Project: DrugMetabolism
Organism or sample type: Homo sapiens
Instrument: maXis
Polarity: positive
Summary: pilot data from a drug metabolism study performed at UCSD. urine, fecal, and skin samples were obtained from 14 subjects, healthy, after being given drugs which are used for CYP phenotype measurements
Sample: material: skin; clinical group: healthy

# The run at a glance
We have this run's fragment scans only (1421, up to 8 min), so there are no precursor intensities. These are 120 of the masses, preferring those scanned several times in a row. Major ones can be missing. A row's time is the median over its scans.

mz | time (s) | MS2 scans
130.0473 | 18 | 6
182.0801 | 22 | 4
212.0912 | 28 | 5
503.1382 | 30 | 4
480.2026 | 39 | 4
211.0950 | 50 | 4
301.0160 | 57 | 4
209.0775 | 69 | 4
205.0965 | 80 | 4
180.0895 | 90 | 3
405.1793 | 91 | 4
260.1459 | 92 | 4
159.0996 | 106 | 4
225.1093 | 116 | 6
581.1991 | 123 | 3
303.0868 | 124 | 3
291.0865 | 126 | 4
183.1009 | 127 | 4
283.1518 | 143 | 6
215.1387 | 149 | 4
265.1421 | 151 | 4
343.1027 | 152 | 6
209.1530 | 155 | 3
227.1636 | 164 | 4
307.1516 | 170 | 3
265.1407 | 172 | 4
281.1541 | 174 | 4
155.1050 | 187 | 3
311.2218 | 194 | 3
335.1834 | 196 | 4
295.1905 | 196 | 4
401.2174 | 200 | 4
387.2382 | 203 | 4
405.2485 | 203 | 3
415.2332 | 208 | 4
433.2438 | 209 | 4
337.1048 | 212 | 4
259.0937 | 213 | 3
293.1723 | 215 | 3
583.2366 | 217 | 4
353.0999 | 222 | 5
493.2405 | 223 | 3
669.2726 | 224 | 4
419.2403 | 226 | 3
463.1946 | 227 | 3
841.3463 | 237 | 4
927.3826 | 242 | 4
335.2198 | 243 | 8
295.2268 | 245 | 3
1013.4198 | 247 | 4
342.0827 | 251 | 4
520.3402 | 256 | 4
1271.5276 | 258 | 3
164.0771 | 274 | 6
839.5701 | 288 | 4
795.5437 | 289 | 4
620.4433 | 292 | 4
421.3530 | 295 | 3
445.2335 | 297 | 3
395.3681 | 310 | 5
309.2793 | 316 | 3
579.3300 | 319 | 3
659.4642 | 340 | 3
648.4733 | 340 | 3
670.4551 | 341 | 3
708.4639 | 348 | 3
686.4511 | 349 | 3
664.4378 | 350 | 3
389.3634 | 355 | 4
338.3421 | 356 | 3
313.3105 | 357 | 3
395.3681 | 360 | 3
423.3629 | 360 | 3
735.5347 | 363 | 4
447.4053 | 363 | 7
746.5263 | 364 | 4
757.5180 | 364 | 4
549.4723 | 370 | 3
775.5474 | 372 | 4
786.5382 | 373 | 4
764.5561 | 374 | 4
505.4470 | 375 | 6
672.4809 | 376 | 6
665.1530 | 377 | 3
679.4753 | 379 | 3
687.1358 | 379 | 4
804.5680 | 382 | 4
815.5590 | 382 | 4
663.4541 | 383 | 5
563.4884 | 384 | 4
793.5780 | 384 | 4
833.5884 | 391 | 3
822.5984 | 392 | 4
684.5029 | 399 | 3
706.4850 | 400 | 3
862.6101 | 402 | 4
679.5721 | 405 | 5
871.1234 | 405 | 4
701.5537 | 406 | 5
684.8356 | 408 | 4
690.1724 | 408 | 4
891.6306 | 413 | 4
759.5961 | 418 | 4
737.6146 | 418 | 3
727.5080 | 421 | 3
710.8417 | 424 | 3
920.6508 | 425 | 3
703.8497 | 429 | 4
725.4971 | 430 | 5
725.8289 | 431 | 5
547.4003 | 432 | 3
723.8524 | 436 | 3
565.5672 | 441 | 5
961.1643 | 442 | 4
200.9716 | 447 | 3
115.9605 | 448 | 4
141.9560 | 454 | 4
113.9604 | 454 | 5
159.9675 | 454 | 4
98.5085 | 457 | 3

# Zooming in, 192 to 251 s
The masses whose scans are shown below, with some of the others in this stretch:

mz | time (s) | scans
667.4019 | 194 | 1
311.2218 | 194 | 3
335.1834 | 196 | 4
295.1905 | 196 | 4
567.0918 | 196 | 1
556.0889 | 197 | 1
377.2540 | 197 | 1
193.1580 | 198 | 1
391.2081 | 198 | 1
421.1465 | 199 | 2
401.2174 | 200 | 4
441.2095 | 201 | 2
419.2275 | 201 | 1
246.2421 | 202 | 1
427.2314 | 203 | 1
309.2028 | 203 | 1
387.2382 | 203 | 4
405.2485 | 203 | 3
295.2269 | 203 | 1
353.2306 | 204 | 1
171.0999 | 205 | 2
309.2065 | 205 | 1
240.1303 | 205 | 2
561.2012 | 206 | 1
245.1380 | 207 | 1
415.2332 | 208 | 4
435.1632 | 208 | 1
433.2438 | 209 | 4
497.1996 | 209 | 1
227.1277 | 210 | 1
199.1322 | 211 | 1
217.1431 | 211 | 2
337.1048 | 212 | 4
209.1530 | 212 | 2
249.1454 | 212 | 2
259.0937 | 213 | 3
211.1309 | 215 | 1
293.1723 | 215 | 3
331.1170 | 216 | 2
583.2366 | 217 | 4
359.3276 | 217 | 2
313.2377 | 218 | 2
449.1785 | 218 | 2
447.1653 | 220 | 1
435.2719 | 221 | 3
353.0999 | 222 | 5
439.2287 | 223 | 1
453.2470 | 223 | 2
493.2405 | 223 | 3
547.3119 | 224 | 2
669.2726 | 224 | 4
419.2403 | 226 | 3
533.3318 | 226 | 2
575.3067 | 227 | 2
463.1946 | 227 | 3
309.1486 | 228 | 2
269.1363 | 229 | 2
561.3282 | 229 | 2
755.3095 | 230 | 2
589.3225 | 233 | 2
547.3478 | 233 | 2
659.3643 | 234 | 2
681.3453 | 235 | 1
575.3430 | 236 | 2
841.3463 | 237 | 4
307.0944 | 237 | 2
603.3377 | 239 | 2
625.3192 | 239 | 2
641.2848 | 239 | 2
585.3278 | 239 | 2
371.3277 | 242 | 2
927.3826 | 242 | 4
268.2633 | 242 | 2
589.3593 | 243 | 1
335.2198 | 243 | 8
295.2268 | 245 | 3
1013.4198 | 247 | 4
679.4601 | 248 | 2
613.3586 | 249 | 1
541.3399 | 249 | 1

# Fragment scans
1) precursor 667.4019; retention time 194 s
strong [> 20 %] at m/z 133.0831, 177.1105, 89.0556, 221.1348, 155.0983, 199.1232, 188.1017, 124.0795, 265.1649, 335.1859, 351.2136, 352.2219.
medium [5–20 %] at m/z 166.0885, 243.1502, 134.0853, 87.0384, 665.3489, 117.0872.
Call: No annotation.

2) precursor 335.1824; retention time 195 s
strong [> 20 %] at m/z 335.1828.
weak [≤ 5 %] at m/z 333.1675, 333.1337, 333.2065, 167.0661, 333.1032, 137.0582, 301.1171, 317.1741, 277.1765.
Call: Tentative composition C17H28NaO5+. This ion alone may not settle the call.

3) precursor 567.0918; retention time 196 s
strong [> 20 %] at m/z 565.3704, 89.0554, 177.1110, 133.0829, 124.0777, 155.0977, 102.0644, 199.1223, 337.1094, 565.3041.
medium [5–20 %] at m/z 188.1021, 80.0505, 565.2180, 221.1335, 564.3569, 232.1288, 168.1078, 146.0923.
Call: Small ions: 102.0644 C3H8N3O+, 80.0505 C5H6N+.

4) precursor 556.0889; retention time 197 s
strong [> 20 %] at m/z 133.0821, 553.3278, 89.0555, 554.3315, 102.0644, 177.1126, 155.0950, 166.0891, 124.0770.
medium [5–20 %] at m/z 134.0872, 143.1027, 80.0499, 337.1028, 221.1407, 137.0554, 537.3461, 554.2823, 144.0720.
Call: Small ions: 102.0644 C3H8N3O+, 80.0499 C5H6N+.

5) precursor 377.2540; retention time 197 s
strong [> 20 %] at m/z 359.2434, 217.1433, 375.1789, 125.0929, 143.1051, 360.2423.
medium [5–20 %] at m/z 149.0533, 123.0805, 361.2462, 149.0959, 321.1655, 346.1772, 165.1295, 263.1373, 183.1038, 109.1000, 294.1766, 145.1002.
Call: Tentative composition C19H37O7+.
Peak assignments: 109.1000 = C8H13+; 123.0805 = C8H11O+; 143.1051 = C8H15O2+; 145.1002 = C11H13+; 149.0959 = C10H13O+; 217.1433 = C11H21O4+ loss of C8H16O3; 359.2434 = C19H35O6+ loss of H2O

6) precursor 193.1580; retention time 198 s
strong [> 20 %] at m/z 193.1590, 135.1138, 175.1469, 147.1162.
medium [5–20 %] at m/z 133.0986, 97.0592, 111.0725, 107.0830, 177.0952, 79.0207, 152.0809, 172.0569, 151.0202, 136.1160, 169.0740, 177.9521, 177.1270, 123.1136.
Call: Composition C13H21O+; not identified further.

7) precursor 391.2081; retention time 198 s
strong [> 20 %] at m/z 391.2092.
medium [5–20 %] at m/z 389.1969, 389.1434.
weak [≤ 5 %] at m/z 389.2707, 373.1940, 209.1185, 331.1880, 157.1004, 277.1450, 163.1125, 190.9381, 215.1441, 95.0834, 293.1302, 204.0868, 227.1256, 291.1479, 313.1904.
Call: Tentative composition C20H32NaO6+. This scan alone may not settle the call.

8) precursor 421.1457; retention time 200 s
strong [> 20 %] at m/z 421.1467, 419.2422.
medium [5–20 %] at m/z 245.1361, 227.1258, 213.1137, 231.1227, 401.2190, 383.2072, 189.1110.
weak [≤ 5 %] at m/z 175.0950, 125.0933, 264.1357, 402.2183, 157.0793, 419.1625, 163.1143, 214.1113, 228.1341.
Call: Tentative composition C19H26NaO9+. This ion alone may not settle the call.

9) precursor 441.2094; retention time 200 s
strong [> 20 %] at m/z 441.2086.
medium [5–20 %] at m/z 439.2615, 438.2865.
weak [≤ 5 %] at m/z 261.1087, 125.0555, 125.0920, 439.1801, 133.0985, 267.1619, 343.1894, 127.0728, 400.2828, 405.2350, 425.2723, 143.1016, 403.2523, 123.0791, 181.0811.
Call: Composition C20H34NaO9+; not identified further. This scan alone may not settle the call.

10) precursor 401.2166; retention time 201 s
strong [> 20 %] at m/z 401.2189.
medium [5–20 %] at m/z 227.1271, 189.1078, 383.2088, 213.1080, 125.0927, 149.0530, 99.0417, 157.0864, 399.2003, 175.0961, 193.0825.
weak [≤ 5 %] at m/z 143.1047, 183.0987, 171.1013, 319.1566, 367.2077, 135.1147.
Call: Tentative composition C20H33O8+. This ion alone may not settle the call.

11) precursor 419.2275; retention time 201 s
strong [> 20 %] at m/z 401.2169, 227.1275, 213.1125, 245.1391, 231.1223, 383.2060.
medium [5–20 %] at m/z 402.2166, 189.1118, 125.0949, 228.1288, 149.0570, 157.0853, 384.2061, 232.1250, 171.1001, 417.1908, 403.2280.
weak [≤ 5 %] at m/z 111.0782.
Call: Tentative composition C20H35O9+.
Peak assignments: 125.0949 = C8H13O+; 157.0853 = C8H13O3+; 171.1001 = C9H15O3+; 189.1118 = C9H17O4+; 213.1125 = C11H17O4+; 227.1275 = C12H19O4+ loss of C8H16O5; 231.1223 = C11H19O5+ loss of C9H16O4; 245.1391 = C12H21O5+ loss of C8H14O4; 383.2060 = C20H31O7+ loss of 2 H2O; 401.2169 = C20H33O8+ loss of H2O

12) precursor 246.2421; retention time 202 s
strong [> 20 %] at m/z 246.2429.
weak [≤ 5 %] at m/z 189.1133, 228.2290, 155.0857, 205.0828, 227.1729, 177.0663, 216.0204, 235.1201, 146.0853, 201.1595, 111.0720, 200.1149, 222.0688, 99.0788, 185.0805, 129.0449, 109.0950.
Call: Tentative composition C14H32NO2+. This scan alone may not settle the call.

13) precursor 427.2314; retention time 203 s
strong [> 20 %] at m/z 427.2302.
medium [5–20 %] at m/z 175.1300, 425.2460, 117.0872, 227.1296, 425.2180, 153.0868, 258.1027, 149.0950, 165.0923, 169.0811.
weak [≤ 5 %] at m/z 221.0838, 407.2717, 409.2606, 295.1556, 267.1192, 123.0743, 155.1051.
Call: Composition C20H36NaO8+; not identified further. This ion alone may not settle the call.

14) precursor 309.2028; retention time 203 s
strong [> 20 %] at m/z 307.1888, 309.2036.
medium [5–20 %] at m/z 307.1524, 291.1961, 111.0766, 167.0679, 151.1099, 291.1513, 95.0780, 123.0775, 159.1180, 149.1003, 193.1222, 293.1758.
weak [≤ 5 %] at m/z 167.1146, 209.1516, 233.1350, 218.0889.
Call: Tentative composition C18H29O4+. This scan alone may not settle the call.

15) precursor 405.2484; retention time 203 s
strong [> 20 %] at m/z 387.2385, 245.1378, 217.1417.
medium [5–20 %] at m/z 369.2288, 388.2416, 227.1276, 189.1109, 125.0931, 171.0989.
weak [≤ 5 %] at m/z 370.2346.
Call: Tentative composition C20H37O8+.
Peak assignments: 189.1109 = C9H17O4+; 217.1417 = C11H21O4+ loss of C9H16O4; 227.1276 = C12H19O4+ loss of C8H18O4; 245.1378 = C12H21O5+ loss of C8H16O3; 369.2288 = C20H33O6+ loss of 2 H2O; 387.2385 = C20H35O7+ loss of H2O

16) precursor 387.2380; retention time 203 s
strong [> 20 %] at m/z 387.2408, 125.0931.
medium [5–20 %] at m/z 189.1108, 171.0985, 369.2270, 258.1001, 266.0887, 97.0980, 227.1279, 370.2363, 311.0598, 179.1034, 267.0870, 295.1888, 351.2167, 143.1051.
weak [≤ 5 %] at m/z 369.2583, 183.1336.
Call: Candidate ion formulas, none certain: C21H31N4O3+ 0.23. Precursor loses H2O to 369.2270, 2 H2O to 351.2167.

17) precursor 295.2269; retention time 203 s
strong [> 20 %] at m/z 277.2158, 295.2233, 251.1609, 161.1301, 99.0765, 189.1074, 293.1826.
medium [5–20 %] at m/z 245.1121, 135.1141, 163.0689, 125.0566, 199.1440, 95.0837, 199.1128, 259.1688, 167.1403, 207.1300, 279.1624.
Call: Composition C18H31O3+; not identified further.

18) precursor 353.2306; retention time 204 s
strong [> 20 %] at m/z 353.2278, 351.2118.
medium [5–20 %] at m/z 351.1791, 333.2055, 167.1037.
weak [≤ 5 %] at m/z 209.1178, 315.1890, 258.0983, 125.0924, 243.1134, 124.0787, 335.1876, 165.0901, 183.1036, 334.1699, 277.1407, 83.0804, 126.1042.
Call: Tentative composition C20H33O5+. This ion alone may not settle the call.

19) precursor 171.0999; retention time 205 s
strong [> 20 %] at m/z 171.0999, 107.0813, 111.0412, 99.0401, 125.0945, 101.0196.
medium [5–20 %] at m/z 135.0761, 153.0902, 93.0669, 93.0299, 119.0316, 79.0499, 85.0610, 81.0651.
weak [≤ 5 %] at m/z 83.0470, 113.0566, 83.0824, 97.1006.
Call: Composition C9H15O3+; not identified further. This scan alone may not settle the call.

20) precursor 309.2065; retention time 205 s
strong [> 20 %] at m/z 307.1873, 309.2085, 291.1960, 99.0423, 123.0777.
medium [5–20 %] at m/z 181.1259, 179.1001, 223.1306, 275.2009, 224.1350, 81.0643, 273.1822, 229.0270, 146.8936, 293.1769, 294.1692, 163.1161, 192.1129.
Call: Candidate ion formulas, none certain: C18H29O4+ 0.85. The first would be C18H28O4 as [M+H]+. If C18H29O4+: fragment formulas: 291.1960 C18H27O3+, 273.1822 C18H25O2+, 223.1306 C13H19O3+, 99.0423 C5H7O2+. Precursor loses H2O to 291.1960, 2 H2O to 273.1822.

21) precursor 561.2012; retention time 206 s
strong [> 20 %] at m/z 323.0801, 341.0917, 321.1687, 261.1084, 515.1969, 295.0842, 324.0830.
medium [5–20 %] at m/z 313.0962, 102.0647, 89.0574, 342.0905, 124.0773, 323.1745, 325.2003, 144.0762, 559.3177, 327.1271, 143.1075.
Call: Tentative composition C29H29F4N2O5+. This scan alone may not settle the call. Estimated probability 0.70.
Peak assignments: 124.0773 = C4H11FNO2+; 143.1075 = C8H15O2+; 515.1969 = C28H27F4N2O3+ loss of CH2O2

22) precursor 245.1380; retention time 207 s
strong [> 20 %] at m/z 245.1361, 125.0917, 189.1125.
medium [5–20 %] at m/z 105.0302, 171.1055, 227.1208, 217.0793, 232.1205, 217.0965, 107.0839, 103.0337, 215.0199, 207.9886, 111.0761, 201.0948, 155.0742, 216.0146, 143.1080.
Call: Composition C12H21O5+; not identified further. Possibly formed in the source.

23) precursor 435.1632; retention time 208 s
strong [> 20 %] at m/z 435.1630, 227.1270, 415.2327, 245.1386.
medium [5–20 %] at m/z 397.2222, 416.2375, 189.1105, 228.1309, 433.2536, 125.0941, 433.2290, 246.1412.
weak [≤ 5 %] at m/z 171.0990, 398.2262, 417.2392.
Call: Tentative composition C20H28NaO9+. This scan alone may not settle the call. Estimated probability 0.75.
Peak assignments: 171.0990 = C7H16NaO3+; 189.1105 = C9H17O4+; 227.1270 = C12H19O4+; 245.1386 = C12H21O5+ loss of C8H7NaO4; 435.1630 = precursor

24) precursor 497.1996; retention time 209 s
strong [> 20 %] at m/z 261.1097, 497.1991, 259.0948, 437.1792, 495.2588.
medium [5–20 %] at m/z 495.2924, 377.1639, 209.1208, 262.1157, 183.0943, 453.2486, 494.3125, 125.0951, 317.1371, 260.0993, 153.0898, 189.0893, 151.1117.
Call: Tentative composition C22H34NaO11+. This scan alone may not settle the call. Estimated probability 0.73.
Peak assignments: 125.0951 = C8H13O+; 151.1117 = C10H15O+; 153.0898 = C9H13O2+; 317.1371 = C16H22NaO5+ loss of C6H12O6; 497.1991 = precursor

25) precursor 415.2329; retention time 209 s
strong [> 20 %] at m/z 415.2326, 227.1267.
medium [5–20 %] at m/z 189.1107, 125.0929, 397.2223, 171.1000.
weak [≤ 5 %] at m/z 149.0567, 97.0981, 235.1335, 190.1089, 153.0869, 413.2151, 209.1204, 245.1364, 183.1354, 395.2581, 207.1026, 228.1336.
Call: Tentative composition C21H35O8+.
Peak assignments: 171.1000 = C9H15O3+; 183.1354 = C11H19O2+; 189.1107 = C9H17O4+; 207.1026 = C12H15O3+; 227.1267 = C12H19O4+ loss of C9H16O4; 235.1335 = C14H19O3+ loss of C7H16O5; 245.1364 = C12H21O5+ loss of C9H14O3; 397.2223 = C21H33O7+ loss of H2O; 415.2326 = precursor

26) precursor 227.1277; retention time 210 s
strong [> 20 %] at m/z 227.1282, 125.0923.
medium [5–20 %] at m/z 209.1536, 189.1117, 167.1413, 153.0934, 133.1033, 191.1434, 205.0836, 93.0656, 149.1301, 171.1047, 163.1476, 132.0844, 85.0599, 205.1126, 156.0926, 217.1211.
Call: Composition C12H19O4+; not identified further. Possibly formed in the source.

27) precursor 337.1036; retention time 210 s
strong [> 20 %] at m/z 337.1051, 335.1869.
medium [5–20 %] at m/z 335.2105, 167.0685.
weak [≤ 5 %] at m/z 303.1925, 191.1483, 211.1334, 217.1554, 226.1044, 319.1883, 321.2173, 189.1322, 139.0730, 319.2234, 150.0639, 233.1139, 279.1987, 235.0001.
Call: Tentative composition C18H18NaO5+. This ion alone may not settle the call.

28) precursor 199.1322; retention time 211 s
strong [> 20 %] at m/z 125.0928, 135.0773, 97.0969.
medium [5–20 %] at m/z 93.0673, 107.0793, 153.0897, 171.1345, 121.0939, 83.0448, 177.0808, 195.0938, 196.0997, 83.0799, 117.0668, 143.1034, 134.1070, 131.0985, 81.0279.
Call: Tentative composition C11H19O3+. Much of the strong signal is not assigned to this ion.

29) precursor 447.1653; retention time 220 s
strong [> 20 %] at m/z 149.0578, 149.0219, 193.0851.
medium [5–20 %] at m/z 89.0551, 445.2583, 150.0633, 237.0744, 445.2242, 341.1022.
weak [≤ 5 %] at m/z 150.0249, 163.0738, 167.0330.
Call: Ion C23H27O9+, likely [M+H]+ of C23H26O9; structure open. Estimated probability 0.92. Class: Benzene and substituted derivatives.
Peak assignments: 149.0219 = C8H5O3+; 149.0578 = C9H9O2+; 163.0738 = C10H11O2+; 167.0330 = C8H7O4+; 193.0851 = C11H13O3+; 237.0744 = C12H13O5+; 341.1022 = C19H17O6+ loss of C4H10O3
Candidates for C23H26O9 [M+H]+, with the chance of each: O=C(OCCOCCOC(=O)c1ccccc1C(=O)OCCOCCO)c1ccccc1 (in silico): 22%; none of these: 78%

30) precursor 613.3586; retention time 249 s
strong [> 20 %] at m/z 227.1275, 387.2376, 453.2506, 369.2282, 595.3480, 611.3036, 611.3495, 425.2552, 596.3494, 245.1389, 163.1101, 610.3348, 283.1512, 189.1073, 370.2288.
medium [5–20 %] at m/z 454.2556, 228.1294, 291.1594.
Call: Ion C39H47F2N2O2+; neutral C39H46F2N2O2, RDBE 17; structure open.
Peak assignments: 163.1101 = C11H15O+; 283.1512 = C16H21F2O2+; 387.2376 = C26H31N2O+; 453.2506 = C30H33N2O2+ loss of C9H14F2; 595.3480 = C39H45F2N2O+ loss of H2O

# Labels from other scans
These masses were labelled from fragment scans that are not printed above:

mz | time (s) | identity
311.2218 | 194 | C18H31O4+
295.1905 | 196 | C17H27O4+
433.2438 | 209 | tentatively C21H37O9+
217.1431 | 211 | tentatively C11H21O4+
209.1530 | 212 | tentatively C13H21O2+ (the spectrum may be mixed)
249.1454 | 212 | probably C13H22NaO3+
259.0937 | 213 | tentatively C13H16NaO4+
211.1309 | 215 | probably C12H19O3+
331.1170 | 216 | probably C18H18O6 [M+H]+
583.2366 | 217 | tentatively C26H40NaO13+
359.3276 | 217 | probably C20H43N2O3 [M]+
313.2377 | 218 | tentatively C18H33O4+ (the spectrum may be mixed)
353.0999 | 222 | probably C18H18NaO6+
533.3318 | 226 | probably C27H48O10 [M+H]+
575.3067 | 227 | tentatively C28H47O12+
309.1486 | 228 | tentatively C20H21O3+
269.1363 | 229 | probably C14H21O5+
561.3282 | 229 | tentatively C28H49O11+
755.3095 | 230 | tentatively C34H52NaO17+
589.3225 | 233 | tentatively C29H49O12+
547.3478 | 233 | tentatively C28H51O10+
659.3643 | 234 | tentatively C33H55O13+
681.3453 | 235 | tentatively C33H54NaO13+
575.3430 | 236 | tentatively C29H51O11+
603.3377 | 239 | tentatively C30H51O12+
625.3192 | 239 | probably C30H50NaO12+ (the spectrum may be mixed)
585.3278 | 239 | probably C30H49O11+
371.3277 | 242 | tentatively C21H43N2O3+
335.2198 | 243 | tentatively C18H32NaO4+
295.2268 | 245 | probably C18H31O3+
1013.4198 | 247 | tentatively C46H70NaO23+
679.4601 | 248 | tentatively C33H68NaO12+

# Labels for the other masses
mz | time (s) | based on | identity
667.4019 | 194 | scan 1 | no label
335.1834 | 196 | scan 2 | tentatively C17H28NaO5+
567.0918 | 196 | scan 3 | no label
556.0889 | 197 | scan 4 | no label
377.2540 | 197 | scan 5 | tentatively C19H37O7+
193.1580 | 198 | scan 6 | probably C13H21O+
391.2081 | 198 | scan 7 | tentatively C20H32NaO6+
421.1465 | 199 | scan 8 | tentatively C19H26NaO9+
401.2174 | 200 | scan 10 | tentatively C20H33O8+
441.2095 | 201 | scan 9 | probably C20H34NaO9+
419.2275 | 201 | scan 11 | tentatively C20H35O9+
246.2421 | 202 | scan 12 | tentatively C14H32NO2+
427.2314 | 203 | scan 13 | probably C20H36NaO8+
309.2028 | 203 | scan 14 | tentatively C18H29O4+
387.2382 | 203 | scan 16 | no label
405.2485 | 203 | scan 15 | tentatively C20H37O8+
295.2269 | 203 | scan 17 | probably C18H31O3+
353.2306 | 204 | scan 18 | tentatively C20H33O5+
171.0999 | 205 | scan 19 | probably C9H15O3+
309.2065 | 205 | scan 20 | no label
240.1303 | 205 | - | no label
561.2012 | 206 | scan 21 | tentatively C29H29F4N2O5+
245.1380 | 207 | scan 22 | probably C12H21O5+
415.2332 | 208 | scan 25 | tentatively C21H35O8+
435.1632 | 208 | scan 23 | tentatively C20H28NaO9+
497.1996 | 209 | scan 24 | tentatively C22H34NaO11+
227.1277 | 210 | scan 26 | probably C12H19O4+
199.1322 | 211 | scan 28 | tentatively C11H19O3+ (the spectrum may be mixed)
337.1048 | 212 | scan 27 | tentatively C18H18NaO5+
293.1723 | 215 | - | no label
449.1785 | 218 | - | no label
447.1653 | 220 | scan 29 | probably C23H26O9 [M+H]+
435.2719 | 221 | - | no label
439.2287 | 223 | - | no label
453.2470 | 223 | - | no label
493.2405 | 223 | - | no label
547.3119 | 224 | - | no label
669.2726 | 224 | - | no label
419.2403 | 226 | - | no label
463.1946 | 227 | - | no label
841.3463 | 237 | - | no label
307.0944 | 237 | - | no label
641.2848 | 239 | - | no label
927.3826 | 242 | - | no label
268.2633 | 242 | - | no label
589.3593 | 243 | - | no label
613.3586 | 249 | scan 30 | C39H47F2N2O2+
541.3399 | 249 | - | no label